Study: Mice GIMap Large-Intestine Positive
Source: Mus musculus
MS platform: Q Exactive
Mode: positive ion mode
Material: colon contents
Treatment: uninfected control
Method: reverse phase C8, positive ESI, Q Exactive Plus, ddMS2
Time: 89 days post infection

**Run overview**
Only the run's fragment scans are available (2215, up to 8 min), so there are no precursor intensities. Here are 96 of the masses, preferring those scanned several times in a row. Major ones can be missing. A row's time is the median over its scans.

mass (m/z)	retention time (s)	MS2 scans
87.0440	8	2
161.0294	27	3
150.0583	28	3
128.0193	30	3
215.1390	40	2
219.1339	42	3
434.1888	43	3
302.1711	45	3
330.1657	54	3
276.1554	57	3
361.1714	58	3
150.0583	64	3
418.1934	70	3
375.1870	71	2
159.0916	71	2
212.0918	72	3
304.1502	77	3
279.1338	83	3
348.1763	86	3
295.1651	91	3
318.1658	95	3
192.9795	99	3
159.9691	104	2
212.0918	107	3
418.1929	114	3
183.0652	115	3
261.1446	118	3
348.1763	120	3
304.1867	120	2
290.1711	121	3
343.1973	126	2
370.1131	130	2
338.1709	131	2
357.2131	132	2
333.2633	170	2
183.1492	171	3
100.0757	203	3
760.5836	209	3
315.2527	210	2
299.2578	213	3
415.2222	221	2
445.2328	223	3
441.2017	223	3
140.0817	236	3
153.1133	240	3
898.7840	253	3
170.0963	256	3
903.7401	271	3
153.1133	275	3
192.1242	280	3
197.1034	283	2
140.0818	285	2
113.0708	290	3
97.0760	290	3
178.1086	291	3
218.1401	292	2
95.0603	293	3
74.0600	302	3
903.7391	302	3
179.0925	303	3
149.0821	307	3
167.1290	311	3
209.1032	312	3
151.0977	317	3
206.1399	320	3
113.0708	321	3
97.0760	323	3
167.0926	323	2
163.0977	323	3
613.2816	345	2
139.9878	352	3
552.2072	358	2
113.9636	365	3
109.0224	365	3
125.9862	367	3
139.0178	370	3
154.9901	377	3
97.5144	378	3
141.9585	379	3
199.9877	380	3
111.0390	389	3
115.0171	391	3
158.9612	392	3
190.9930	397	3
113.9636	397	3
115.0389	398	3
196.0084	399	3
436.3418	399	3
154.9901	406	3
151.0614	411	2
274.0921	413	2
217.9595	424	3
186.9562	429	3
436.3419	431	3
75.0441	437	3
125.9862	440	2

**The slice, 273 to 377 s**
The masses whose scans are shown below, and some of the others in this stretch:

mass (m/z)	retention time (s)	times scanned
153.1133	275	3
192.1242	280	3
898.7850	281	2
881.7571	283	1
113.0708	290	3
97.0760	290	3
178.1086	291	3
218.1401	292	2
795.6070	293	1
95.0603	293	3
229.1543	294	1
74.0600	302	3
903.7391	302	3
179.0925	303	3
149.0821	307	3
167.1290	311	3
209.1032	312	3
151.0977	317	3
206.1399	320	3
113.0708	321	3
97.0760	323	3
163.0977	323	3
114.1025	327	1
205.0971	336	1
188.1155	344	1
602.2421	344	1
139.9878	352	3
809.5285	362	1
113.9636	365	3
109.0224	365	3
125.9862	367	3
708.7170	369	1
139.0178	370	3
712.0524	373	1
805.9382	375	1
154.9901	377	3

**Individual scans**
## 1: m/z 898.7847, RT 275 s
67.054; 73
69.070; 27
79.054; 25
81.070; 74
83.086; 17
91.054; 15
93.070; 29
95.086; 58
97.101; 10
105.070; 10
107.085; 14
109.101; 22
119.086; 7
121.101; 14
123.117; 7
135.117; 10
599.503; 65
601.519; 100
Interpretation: [M+NH4]+ of TG 54:5, C57H100O6 (rule-based lipid annotation).
Assigned peaks:
67.054 C5H7+
69.070 C5H9+
79.054 C6H7+
81.070 C6H9+
83.086 C6H11+
91.054 C7H7+
93.070 C7H9+
95.086 C7H11+
97.101 C7H13+
105.070 C8H9+
107.085 C8H11+
109.101 C8H13+
119.086 C9H11+
121.101 C9H13+
123.117 C9H15+
135.117 C10H15+
599.503 C39H67O4+
601.519 C39H69O4+

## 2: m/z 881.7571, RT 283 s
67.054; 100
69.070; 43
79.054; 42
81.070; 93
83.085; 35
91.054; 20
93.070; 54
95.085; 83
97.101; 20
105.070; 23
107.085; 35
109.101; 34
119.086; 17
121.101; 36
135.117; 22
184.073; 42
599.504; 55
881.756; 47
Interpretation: Appears at about the same time as scan 1, and together they fit one molecule, C57H100O6, as [M+NH4]+ there and [M+H]+ here. So this ion is probably C57H101O6+.
Assigned peaks:
67.054 C5H7+
69.070 C5H9+
79.054 C6H7+
81.070 C6H9+
83.085 C6H11+
91.054 C7H7+
93.070 C7H9+
95.085 C7H11+
97.101 C7H13+
105.070 C8H9+
107.085 C8H11+
109.101 C8H13+
119.086 C9H11+
121.101 C9H13+
135.117 C10H15+
599.504 C39H67O4+
881.756 precursor

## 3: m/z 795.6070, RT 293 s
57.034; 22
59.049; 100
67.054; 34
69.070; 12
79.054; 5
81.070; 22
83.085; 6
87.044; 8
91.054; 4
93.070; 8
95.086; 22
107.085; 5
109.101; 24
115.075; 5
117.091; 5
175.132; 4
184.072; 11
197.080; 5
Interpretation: Fragments with one fitting formula: 117.091 C6H13O2+, 109.101 C8H13+, 95.086 C7H11+, 93.070 C7H9+, 87.044 C4H7O2+, 83.085 C6H11+, 81.070 C6H9+, 69.070 C5H9+, 67.054 C5H7+, 59.049 C3H7O+, 57.034 C3H5O+.

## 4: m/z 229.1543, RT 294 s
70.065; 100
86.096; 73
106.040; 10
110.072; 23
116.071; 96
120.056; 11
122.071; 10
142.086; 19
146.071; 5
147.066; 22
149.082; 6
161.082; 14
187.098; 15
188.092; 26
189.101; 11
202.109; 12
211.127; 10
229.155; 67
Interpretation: Ion C11H21N2O3+, likely [M+H]+ of C11H20N2O3; structure open. Confidence 0.95. Likely class: Carboxylic acids and derivatives.
Assigned peaks:
70.065 C4H8N+
86.096 C5H12N+
116.071 C5H10NO2+
142.086 C7H12NO2+
229.155 precursor
Possible structures for C11H20N2O3 [M+H]+ (probability):
Leucylproline, CC(C)CC(N)C(=O)N1CCCC1C(=O)O 39%
H-Ile-Pro-OH, CCC(C)C(N)C(=O)N1CCCC1C(=O)O 10%
not listed 51%

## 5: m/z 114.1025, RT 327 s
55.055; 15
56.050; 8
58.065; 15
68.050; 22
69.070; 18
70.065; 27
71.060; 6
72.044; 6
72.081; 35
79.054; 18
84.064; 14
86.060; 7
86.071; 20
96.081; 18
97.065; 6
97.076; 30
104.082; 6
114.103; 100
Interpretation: Ion formula C5H12N3+; adduct and structure open. Confidence 0.99.
Assigned peaks:
55.055 C4H7+
56.050 C3H6N+
58.065 C3H8N+
68.050 C4H6N+
70.065 C4H8N+
71.060 C3H7N2+
72.081 C4H10N+
86.071 C3H8N3+
97.076 C5H9N2+
114.103 precursor

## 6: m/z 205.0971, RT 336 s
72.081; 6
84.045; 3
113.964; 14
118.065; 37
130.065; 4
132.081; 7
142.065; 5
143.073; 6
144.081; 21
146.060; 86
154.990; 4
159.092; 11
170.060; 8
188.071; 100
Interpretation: Ion C11H13N2O2+, likely [M+H]+ of C11H12N2O2; structure open. Confidence 0.99. Likely class: Indoles and derivatives.
Assigned peaks:
118.065 C8H8N+
132.081 C9H10N+
142.065 C10H8N+
144.081 C10H10N+
146.060 C9H8NO+
159.092 C10H11N2+
170.060 C11H8NO+
188.071 C11H10NO2+

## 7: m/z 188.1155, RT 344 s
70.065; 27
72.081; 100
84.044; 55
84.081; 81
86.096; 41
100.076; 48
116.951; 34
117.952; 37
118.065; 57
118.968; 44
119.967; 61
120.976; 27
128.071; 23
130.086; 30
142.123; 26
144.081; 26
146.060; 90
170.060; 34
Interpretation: Fragments with one fitting formula: 142.123 C8H16NO+, 130.086 C6H12NO2+, 128.071 C6H10NO2+, 86.096 C5H12N+, 84.081 C5H10N+, 72.081 C4H10N+, 70.065 C4H8N+. Often a marker: 86.096 (leucine or isoleucine immonium), 84.081 (lysine or pipecolate immonium), 70.065 (proline immonium); isomers are possible.

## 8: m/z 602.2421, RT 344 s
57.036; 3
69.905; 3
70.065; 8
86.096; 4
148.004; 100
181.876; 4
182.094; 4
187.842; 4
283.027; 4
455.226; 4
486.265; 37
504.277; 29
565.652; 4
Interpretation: Ion C26H45NNaO9S2+, likely [M+Na]+ of C26H45NO9S2; structure open. Confidence 0.97. Likely class: Steroids and steroid derivatives.
Assigned peaks:
70.065 C4H8N+
86.096 C5H12N+
148.004 C2H7NNaO3S+
283.027 C12H11O6S+
486.265 C25H42O7S+•
504.277 C26H43NNaO5S+
Possible structures for C26H45NO9S2 [M+Na]+ (probability):
Taurochenodeoxycholic acid 7-sulfate, CC(CCC(=O)NCCS(=O)(=O)O)C1CCC2C3C(OS(=O)(=O)O)CC4CC(O)CCC4(C)C3CCC12C 5%
Taurochenodeoxycholic acid 3-sulfate, CC(CCC(=O)NCCS(=O)(=O)O)C1CCC2C3C(O)CC4CC(OS(=O)(=O)O)CCC4(C)C3CCC12C 5%
not listed 90%

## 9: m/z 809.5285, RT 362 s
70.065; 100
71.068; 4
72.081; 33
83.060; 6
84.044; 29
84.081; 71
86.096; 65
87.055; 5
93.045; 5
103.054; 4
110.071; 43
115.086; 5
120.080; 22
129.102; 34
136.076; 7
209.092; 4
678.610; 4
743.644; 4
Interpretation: Fragments with one fitting formula: 136.076 C8H10NO+, 129.102 C6H13N2O+, 120.080 C8H10N+, 110.071 C5H8N3+, 93.045 C5H5N2+, 86.096 C5H12N+, 84.081 C5H10N+, 84.044 C4H6NO+, 83.060 C4H7N2+, 72.081 C4H10N+, 70.065 C4H8N+. Often a marker: 120.080 (phenylalanine immonium), 110.071 (histidine immonium), 86.096 (leucine or isoleucine immonium); isomers are possible.

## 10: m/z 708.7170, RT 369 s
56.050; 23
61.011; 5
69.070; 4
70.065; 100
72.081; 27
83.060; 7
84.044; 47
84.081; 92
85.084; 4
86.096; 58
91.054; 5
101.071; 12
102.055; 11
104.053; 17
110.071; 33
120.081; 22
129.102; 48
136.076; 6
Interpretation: Fragments with one fitting formula: 136.076 C8H10NO+, 129.102 C6H13N2O+, 120.081 C8H10N+, 110.071 C5H8N3+, 102.055 C4H8NO2+, 101.071 C4H9N2O+, 86.096 C5H12N+, 84.081 C5H10N+, 84.044 C4H6NO+, 83.060 C4H7N2+, 72.081 C4H10N+, 70.065 C4H8N+, 56.050 C3H6N+. Often a marker: 120.081 (phenylalanine immonium), 110.071 (histidine immonium), 86.096 (leucine or isoleucine immonium); isomers are possible.

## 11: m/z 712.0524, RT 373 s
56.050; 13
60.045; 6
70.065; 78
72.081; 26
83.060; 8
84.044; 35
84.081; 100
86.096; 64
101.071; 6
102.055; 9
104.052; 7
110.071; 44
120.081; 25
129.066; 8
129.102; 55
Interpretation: Fragments with one fitting formula: 129.102 C6H13N2O+, 129.066 C5H9N2O2+, 120.081 C8H10N+, 110.071 C5H8N3+, 102.055 C4H8NO2+, 101.071 C4H9N2O+, 86.096 C5H12N+, 84.081 C5H10N+, 84.044 C4H6NO+, 83.060 C4H7N2+, 72.081 C4H10N+, 70.065 C4H8N+, 60.045 C2H6NO+, 56.050 C3H6N+. Often a marker: 120.081 (phenylalanine immonium), 110.071 (histidine immonium), 86.096 (leucine or isoleucine immonium); isomers are possible.

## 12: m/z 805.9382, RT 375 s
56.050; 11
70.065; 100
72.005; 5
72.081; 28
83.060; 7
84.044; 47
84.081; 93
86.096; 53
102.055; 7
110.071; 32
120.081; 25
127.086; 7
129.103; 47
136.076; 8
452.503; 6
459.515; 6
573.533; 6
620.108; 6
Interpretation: Fragments with one fitting formula: 136.076 C8H10NO+, 129.103 C6H13N2O+, 127.086 C6H11N2O+, 120.081 C8H10N+, 110.071 C5H8N3+, 102.055 C4H8NO2+, 86.096 C5H12N+, 84.081 C5H10N+, 84.044 C4H6NO+, 83.060 C4H7N2+, 72.081 C4H10N+, 70.065 C4H8N+, 56.050 C3H6N+. Often a marker: 120.081 (phenylalanine immonium), 110.071 (histidine immonium), 86.096 (leucine or isoleucine immonium); isomers are possible.

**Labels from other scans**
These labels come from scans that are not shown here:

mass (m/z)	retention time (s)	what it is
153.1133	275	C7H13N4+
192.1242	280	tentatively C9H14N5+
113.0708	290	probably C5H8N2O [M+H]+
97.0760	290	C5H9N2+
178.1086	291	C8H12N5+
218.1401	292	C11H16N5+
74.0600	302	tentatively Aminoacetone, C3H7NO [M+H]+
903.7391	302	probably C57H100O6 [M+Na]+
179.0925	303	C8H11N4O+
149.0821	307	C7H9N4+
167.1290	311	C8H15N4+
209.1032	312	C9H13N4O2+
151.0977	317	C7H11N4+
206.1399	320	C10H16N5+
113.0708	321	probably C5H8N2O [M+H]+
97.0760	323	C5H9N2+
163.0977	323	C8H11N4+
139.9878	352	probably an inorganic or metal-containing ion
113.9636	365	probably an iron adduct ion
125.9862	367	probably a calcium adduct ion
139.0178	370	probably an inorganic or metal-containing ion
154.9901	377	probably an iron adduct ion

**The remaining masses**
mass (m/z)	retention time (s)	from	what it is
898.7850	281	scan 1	TG 54:5, C57H100O6 [M+NH4]+
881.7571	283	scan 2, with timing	probably [M+H]+ of the molecule that gives 898.7850 (TG 54:5)
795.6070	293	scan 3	unknown
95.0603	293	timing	probably [M+H-H2O]+ of the molecule that gives 113.0708 (C5H8N2O)
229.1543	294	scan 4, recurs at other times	probably C11H20N2O3 [M+H]+ (perhaps background, or a peak's tail)
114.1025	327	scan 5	C5H12N3+
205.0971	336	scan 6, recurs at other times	probably C11H12N2O2 [M+H]+ (perhaps background, or a peak's tail)
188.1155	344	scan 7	unknown
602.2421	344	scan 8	probably C26H45NO9S2 [M+Na]+
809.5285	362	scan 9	unknown
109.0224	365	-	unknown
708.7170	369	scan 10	unknown
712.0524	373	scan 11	unknown
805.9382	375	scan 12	unknown

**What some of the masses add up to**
- At 281 s, 2 masses probably come from one molecule, TG 54:5 (C57H100O6): 898.7850 [M+NH4]+ and 881.7571 [M+H]+.
- At 290 s, 2 masses probably come from one molecule, C5H8N2O: 113.0708 [M+H]+ and 95.0603 [M+H-H2O]+.